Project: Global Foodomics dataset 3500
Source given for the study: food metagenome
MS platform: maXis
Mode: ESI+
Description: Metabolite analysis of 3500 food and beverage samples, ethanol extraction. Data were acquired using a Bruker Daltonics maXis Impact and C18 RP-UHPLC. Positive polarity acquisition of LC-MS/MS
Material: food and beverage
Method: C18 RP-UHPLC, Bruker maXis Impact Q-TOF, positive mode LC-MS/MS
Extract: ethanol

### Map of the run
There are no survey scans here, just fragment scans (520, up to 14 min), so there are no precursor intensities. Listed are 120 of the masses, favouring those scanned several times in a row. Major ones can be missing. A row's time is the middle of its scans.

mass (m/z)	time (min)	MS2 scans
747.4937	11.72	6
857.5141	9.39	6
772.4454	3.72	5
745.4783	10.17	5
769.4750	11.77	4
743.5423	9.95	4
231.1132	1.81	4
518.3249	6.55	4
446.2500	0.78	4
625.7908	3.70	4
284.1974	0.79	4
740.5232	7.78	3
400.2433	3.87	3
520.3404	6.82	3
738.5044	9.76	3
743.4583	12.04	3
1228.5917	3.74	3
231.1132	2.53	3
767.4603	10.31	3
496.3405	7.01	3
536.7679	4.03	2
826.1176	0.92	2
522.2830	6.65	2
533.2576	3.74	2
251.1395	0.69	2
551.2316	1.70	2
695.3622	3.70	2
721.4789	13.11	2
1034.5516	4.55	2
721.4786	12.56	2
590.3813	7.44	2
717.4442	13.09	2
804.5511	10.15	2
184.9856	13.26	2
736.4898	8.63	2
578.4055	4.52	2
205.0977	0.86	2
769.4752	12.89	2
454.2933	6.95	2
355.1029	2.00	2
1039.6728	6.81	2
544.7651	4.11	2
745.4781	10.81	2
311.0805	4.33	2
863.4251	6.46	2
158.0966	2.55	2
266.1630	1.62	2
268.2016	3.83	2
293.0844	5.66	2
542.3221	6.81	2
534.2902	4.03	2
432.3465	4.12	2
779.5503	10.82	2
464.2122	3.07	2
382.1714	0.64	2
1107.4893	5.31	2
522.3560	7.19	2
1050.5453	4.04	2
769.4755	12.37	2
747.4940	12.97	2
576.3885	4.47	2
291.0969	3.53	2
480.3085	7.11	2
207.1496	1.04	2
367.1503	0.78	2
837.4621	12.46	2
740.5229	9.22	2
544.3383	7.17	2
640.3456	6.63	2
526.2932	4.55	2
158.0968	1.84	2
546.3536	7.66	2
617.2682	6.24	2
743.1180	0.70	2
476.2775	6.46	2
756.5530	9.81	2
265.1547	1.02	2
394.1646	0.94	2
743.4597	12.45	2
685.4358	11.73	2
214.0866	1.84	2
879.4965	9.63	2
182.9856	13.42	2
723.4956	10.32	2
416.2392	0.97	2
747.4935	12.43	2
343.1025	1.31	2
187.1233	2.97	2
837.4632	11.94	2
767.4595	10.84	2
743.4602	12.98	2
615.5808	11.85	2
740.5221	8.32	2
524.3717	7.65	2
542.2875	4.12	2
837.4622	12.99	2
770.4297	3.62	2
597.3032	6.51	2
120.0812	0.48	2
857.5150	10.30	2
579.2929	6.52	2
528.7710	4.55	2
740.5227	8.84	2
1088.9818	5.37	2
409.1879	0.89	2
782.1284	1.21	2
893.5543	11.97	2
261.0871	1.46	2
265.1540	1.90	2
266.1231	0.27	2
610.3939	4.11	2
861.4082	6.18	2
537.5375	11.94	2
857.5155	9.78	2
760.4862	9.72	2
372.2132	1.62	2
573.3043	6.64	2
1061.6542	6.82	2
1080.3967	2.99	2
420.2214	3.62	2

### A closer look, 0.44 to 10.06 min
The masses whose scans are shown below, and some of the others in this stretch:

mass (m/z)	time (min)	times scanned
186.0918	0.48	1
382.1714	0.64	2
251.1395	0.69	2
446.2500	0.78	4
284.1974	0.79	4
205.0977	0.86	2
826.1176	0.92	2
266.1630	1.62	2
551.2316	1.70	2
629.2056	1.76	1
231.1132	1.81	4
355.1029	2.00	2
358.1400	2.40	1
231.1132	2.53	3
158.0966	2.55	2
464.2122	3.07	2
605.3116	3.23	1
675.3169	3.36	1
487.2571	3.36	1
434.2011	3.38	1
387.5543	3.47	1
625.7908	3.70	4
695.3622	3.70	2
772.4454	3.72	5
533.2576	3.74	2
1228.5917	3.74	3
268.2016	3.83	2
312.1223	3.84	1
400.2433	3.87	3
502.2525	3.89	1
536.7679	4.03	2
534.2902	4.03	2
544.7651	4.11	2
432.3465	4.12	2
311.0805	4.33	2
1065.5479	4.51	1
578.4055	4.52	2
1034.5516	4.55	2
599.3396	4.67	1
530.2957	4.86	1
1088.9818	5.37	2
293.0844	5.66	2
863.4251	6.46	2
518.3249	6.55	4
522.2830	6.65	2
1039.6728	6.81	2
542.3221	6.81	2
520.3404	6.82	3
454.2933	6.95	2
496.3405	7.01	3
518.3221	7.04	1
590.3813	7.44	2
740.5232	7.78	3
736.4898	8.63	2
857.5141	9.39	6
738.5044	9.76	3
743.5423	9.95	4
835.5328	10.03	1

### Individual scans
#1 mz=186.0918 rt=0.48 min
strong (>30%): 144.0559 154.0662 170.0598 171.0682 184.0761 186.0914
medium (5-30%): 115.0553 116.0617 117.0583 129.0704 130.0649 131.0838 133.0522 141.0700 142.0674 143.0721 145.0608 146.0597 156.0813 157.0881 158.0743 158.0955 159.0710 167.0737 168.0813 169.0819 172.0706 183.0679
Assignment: Formula only (level 4): C12H11NO, [M+H]+.
Assigned peaks:
- 115.0553 = C9H7+ (C3H5NO lost)
- 129.0704 = C10H9+ (C2H3NO lost)
- 130.0649 = C9H8N+ (C3H4O lost)
- 133.0522 = C8H7NO+•
- 141.0700 = C11H9+ (CH3NO lost)
- 146.0597 = C9H8NO+ (C3H4 lost)
- 154.0662 = C11H8N+ (CH4O lost)
- 156.0813 = C11H10N+ (CH2O lost)
- 157.0881 = C11H11N+•
- 167.0737 = C12H9N+•
- 168.0813 = C12H10N+ (H2O lost)
- 170.0598 = C11H8NO+ (CH4 lost)
- 171.0682 = C11H9NO+•
- 186.0914 = C12H12NO+ precursor

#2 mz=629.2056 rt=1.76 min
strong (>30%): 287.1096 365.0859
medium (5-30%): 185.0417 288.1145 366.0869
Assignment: C26H38NaO16+; most likely C26H38O16 as [M+Na]+. No structure assigned.
Assigned peaks:
- 185.0417 = C6H10NaO5+
- 287.1096 = C11H20NaO7+

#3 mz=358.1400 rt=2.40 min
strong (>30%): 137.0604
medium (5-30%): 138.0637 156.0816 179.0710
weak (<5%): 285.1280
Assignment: Formula C18H19N3O5 ([M+H]+), rings plus double bonds: 11. No structure assigned.
Assigned peaks:
- 137.0604 = C8H9O2+
- 156.0816 = C11H10N+
- 179.0710 = C10H11O3+

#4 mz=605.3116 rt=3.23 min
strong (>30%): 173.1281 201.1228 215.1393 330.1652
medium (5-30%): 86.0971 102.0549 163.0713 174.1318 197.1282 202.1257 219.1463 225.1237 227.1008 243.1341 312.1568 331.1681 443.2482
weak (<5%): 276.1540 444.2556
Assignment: C25H45N6O11+; most likely C25H44N6O11 as [M+H]+. No structure assigned. Class: Polypeptides.
Assigned peaks:
- 86.0971 = C5H12N+
- 102.0549 = C4H8NO2+
- 163.0713 = C5H11N2O4+
- 173.1281 = C8H17N2O2+
- 197.1282 = C10H17N2O2+
- 215.1393 = C10H19N2O3+
- 219.1463 = C8H19N4O3+
- 225.1237 = C11H17N2O3+
- 243.1341 = C11H19N2O4+
- 312.1568 = C14H22N3O5+
- 444.2556 = C17H38N3O10+

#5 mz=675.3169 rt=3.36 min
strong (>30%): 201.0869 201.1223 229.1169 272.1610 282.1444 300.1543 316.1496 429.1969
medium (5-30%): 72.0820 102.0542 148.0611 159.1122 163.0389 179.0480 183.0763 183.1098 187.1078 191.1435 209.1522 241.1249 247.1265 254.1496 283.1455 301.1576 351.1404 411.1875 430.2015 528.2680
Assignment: C28H47N6O13+; most likely C28H46N6O13 as [M+H]+. No structure assigned. Class: Carboxylic acids and derivatives.
Possible structures for C28H46N6O13 [M+H]+ (probability):
- CC(=O)NC(C)C(=O)NC(CO)C(=O)NC(C(=O)NC(CCC(=O)O)C(=O)NC(C(=O)NC(CCC(=O)O)C(=O)O)C(C)C)C(C)C (in silico): 0.15
- none of these: 0.85
Assigned peaks:
- 163.0389 = C9H7O3+
- 183.0763 = C8H11N2O3+
- 183.1098 = C4H15N4O4+
- 187.1078 = C8H15N2O3+
- 191.1435 = C13H19O+
- 201.0869 = C8H13N2O4+
- 209.1522 = C9H17N6+
- 229.1169 = C8H15N5O3+•
- 254.1496 = C12H20N3O3+
- 272.1610 = C12H22N3O4+

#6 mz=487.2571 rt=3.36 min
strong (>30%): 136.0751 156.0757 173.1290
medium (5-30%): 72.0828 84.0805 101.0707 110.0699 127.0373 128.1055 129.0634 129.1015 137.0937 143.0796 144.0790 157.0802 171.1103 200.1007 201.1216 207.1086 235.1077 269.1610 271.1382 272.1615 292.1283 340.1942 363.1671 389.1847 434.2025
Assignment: Fragments with one fitting formula: 173.1290 C8H17N2O2+, 101.0707 C4H9N2O+, 84.0805 C5H10N+. No confident formula. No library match.

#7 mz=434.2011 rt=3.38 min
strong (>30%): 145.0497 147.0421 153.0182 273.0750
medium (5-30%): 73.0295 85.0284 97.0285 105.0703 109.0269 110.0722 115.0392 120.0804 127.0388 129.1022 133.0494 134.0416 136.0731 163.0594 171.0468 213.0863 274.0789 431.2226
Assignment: Ion formula C19H32NO10+; adduct and structure open. Class: Organooxygen compounds.
Assigned peaks:
- 73.0295 = C3H5O2+
- 85.0284 = C4H5O2+
- 97.0285 = C5H5O2+
- 105.0703 = C8H9+
- 115.0392 = C5H7O3+
- 127.0388 = C6H7O3+
- 133.0494 = C5H9O4+
- 145.0497 = C6H9O4+
- 153.0182 = C7H5O4+

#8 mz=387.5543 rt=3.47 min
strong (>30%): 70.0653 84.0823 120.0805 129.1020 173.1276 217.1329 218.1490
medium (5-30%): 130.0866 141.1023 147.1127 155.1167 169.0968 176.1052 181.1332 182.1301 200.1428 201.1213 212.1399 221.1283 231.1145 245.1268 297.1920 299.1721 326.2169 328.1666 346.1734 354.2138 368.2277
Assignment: Fragments with one fitting formula: 147.1127 C6H15N2O2+, 130.0866 C6H12NO2+, 120.0805 C8H10N+, 70.0653 C4H8N+. Commonly read as 120.0805 (phenylalanine immonium), 70.0653 (proline immonium), though other structures fit. No confident formula. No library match.

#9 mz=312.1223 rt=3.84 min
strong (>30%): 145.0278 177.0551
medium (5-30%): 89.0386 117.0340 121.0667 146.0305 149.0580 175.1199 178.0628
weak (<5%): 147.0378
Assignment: C18H19NO5, seen as [M+H-H2O]+. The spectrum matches N-trans-Feruloyloctopamine, COc1cc(C=CC(=O)NCC(O)c2ccc(O)cc2)ccc1O (MSI level 2). Class: Phenylpropanoids and polyketides / Cinnamic acids and derivatives.
Assigned peaks:
- 89.0386 = C7H5+
- 117.0340 = C8H5O+
- 145.0278 = C9H5O2+
- 177.0551 = C10H9O3+ feruloyl acylium

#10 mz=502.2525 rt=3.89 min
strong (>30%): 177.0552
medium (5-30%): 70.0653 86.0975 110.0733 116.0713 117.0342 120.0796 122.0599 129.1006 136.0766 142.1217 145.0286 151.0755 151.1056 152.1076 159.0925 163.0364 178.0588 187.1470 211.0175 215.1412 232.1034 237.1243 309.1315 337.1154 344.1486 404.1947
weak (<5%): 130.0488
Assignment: Fragments with one fitting formula: 159.0925 C10H11N2+, 152.1076 C9H14NO+, 136.0766 C8H10NO+, 116.0713 C5H10NO2+, 70.0653 C4H8N+. Commonly read as 136.0766 (tyrosine immonium), though other structures fit. No confident formula. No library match.

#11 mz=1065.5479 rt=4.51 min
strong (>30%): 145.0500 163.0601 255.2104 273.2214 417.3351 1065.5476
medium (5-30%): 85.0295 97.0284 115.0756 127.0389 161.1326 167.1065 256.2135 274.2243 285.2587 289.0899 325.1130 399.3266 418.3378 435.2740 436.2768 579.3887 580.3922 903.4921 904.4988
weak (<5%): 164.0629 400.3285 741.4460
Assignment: Tomatoside A, CC(CCC1(O)OC2CC3C4CCC5CC(OC6OC(CO)C(OC7OC(CO)C(O)C(O)C7OC7OC(CO)C(O)C(O)C7O)C(O)C6O)CCC5(C)C4CCC3(C)C2C1C)COC1OC(CO)C(O)C(O)C1O or a close isomer (C51H86O24, [M+H-H2O]+). Class: Steroids and steroid derivatives.
Assigned peaks:
- 85.0295 = C4H5O2+
- 97.0284 = C5H5O2+
- 115.0756 = C6H11O2+
- 127.0389 = C6H7O3+
- 145.0500 = C6H9O4+
- 161.1326 = C12H17+
- 163.0601 = C6H11O5+
- 167.1065 = C10H15O2+
- 255.2104 = C19H27+
- 273.2214 = C19H29O+
- 285.2587 = C21H33+
- 325.1130 = C12H21O10+
- 399.3266 = C27H43O2+
- 435.2740 = C25H39O6+
- 741.4460 = C39H65O13+
- 1065.5476 = C51H85O23+ precursor

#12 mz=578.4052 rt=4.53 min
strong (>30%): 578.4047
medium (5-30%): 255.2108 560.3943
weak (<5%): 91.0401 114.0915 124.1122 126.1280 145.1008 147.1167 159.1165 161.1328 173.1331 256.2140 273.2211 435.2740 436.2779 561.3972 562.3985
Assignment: Ion formula C33H56NO7+; adduct and structure open. Class: Steroids and steroid derivatives.
Assigned peaks:
- 91.0401 = C3H7O3+
- 114.0915 = C6H12NO+
- 124.1122 = C8H14N+
- 126.1280 = C8H16N+
- 145.1008 = C11H13+
- 147.1167 = C11H15+
- 159.1165 = C12H15+
- 161.1328 = C12H17+
- 173.1331 = C13H17+
- 255.2108 = C19H27+
- 273.2211 = C19H29O+
- 435.2740 = C25H39O6+
- 560.3943 = C33H54NO6+ (H2O lost)
- 578.4047 = C33H56NO7+ precursor

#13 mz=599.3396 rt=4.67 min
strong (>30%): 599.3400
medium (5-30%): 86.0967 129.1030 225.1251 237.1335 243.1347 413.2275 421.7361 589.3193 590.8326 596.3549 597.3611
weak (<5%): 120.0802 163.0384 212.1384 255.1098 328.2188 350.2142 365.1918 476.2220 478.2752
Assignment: Fragments with one fitting formula: 129.1030 C6H13N2O+, 86.0967 C5H12N+. Commonly read as 86.0967 (leucine or isoleucine immonium), though other structures fit. No confident formula. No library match.

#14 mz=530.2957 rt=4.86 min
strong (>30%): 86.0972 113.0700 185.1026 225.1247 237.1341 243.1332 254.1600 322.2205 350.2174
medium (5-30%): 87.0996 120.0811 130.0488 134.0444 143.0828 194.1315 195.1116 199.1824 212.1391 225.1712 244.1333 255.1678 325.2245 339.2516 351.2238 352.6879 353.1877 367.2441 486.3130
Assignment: Fragments with one fitting formula: 120.0811 C8H10N+, 86.0972 C5H12N+. Commonly read as 120.0811 (phenylalanine immonium), 86.0972 (leucine or isoleucine immonium), though other structures fit. No confident formula. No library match.

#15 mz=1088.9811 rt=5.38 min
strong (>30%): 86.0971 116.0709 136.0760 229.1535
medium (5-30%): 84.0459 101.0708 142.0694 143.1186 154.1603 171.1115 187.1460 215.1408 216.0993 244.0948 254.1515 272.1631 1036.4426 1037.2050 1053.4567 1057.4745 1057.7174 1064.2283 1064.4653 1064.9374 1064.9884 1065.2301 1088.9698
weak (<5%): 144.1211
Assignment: Fragments with one fitting formula: 143.1186 C7H15N2O+, 136.0760 C8H10NO+, 116.0709 C5H10NO2+, 101.0708 C4H9N2O+, 86.0971 C5H12N+. Commonly read as 136.0760 (tyrosine immonium), 86.0971 (leucine or isoleucine immonium), though other structures fit. No confident formula. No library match.

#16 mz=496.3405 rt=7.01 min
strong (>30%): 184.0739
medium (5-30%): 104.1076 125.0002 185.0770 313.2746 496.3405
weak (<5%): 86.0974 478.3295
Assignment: Lipid: LPC 16:0 (C24H50NO7P, [M+H]+). Branching and the place of the chain on the backbone are not determined.
Assigned peaks:
- 86.0974 = C5H12N+
- 104.1076 = C5H14NO+
- 125.0002 = C2H6O4P+
- 184.0739 = C5H15NO4P+
- 313.2746 = C19H37O3+
- 478.3295 = C24H49NO6P+ (H2O lost)
- 496.3405 = C24H51NO7P+ precursor

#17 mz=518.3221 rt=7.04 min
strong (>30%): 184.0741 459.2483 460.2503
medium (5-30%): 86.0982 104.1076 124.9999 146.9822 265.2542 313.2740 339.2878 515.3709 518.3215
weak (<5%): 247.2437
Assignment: Comes out with scan 16, and the two masses fit one molecule, C24H50NO7P, as [M+H]+ there and [M+Na]+ here. That would make the ion C24H50NNaO7P+.
Assigned peaks:
- 104.1076 = C5H14NO+
- 146.9822 = C2H5NaO4P+
- 247.2437 = C18H31+
- 265.2542 = C18H33O+
- 313.2740 = C19H37O3+
- 339.2878 = C19H40NaO3+
- 459.2483 = C21H41NaO7P+ (C3H9N lost)
- 518.3215 = C24H50NNaO7P+ precursor

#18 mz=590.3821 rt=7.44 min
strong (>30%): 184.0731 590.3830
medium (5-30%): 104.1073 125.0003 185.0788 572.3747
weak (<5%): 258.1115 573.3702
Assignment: C30H57NO8P+; most likely C30H56NO8P as [M+H]+. No structure assigned. Class: Glycerophospholipids.
Possible structures for C30H56NO8P [M+H]+ (probability):
- CCCCCc1oc(CCCCCCCCCCC(=O)OCC(O)COP(=O)([O-])OCC[N+](C)(C)C)c(C)c1C (in silico): 0.13
- CCCCCc1oc(CCCCCCCCCCC(=O)OC(CO)COP(=O)([O-])OCC[N+](C)(C)C)c(C)c1C (in silico): 0.07
- none of these: 0.80
Assigned peaks:
- 104.1073 = C5H14NO+
- 125.0003 = C2H6O4P+
- 184.0731 = C5H15NO4P+
- 258.1115 = C8H21NO6P+
- 572.3747 = C30H55NO7P+ (H2O lost)
- 590.3830 = C30H57NO8P+ precursor

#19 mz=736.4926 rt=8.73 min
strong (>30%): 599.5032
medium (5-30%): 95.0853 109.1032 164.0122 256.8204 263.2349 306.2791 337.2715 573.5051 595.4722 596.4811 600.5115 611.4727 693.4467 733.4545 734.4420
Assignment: C39H72NNaO8P+; most likely C39H72NO8P as [M+Na]+. No structure assigned. This scan alone may not settle the call.
Assigned peaks:
- 95.0853 = C7H11+
- 263.2349 = C16H32NaO+
- 306.2791 = C20H36NO+
- 337.2715 = C19H38NaO3+
- 599.5032 = C37H68NaO4+
- 693.4467 = C37H67NaO8P+ (C2H5N lost)

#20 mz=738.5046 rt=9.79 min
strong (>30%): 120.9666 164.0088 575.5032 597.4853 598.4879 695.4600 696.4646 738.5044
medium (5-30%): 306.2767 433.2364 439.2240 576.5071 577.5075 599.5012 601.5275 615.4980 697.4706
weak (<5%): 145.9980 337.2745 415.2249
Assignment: C39H74NNaO8P+; most likely C39H74NO8P as [M+Na]+. No structure assigned. Class: Glycerophospholipids.
Assigned peaks:
- 145.9980 = C2H6NNaO3P+
- 164.0088 = C2H8NNaO4P+
- 306.2767 = C18H37NNaO+
- 337.2745 = C21H37O3+
- 433.2364 = C21H38O7P+
- 439.2240 = C21H37NaO6P+
- 597.4853 = C37H66NaO4+
- 599.5012 = C37H68NaO4+
- 615.4980 = C37H68NaO5+
- 738.5044 = C39H74NNaO8P+ precursor

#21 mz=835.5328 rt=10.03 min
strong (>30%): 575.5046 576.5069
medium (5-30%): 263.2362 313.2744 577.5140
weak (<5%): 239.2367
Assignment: C43H80O13P+; most likely C43H79O13P as [M+H]+. No structure assigned. Class: Glycerophospholipids.
Assigned peaks:
- 239.2367 = C16H31O+
- 313.2744 = C19H37O3+
- 575.5046 = C37H67O4+

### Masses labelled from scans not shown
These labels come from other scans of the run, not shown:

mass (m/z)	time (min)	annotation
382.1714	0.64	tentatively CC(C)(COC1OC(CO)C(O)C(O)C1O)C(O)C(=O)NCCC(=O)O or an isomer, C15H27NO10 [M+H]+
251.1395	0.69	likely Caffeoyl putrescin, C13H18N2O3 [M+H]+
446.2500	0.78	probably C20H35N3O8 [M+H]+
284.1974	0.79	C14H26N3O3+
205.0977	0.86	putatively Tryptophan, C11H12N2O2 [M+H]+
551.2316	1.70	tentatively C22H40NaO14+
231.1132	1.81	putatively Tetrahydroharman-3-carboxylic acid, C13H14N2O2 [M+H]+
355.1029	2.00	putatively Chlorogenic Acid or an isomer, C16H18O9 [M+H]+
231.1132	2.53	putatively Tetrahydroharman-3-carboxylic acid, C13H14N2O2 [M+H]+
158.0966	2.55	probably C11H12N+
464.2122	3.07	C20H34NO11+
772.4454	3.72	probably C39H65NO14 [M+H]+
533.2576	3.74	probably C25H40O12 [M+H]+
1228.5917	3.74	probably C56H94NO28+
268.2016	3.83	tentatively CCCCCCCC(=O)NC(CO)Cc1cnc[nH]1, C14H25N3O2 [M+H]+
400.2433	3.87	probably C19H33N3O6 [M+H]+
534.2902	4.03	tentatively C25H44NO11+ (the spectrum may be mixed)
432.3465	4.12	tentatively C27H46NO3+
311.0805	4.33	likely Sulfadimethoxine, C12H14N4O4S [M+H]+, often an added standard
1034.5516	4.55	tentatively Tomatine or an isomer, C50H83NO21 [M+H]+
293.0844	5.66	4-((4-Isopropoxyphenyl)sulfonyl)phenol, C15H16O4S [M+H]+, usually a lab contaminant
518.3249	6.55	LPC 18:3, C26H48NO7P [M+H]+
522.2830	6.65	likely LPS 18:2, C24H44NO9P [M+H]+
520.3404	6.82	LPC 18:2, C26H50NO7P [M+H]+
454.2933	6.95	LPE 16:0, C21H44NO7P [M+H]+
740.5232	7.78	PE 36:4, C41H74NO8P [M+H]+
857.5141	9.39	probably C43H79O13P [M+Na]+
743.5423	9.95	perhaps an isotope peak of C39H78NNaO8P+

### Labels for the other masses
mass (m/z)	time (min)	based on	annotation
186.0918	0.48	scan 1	probably C12H11NO [M+H]+
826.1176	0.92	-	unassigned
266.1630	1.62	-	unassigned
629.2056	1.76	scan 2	probably C26H38O16 [M+Na]+
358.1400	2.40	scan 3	probably C18H19N3O5 [M+H]+
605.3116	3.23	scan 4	probably C25H44N6O11 [M+H]+
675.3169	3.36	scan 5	probably C28H46N6O13 [M+H]+
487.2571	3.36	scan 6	unassigned
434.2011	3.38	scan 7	C19H32NO10+
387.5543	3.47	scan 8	unassigned
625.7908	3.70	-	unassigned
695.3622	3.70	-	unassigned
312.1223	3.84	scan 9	putatively N-trans-Feruloyloctopamine, C18H19NO5 [M+H-H2O]+
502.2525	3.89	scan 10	unassigned
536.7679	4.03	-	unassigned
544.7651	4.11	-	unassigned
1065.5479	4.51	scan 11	Tomatoside A or an isomer, C51H86O24 [M+H-H2O]+
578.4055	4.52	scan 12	C33H56NO7+
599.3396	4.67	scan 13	unassigned
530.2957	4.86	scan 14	unassigned
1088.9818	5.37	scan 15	unassigned
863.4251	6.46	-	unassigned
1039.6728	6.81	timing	probably [2M+H]+ of the molecule that gives 520.3404 (LPC 18:2)
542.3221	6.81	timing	probably [M+Na]+ of the molecule that gives 520.3404 (LPC 18:2)
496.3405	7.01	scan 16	LPC 16:0, C24H50NO7P [M+H]+
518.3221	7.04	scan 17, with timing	probably [M+Na]+ of the molecule that gives 496.3405 (LPC 16:0)
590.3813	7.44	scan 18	probably C30H56NO8P [M+H]+
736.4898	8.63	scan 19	probably C39H72NO8P [M+Na]+
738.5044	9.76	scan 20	probably C39H74NO8P [M+Na]+
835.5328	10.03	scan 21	probably C43H79O13P [M+H]+

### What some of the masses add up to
- At 6.82 min, 3 masses probably come from one molecule, LPC 18:2 (C26H50NO7P): 520.3404 [M+H]+, 542.3221 [M+Na]+ and 1039.6728 [2M+H]+.
- At 7.01 min, 2 masses probably come from one molecule, LPC 16:0 (C24H50NO7P): 496.3405 [M+H]+ and 518.3221 [M+Na]+.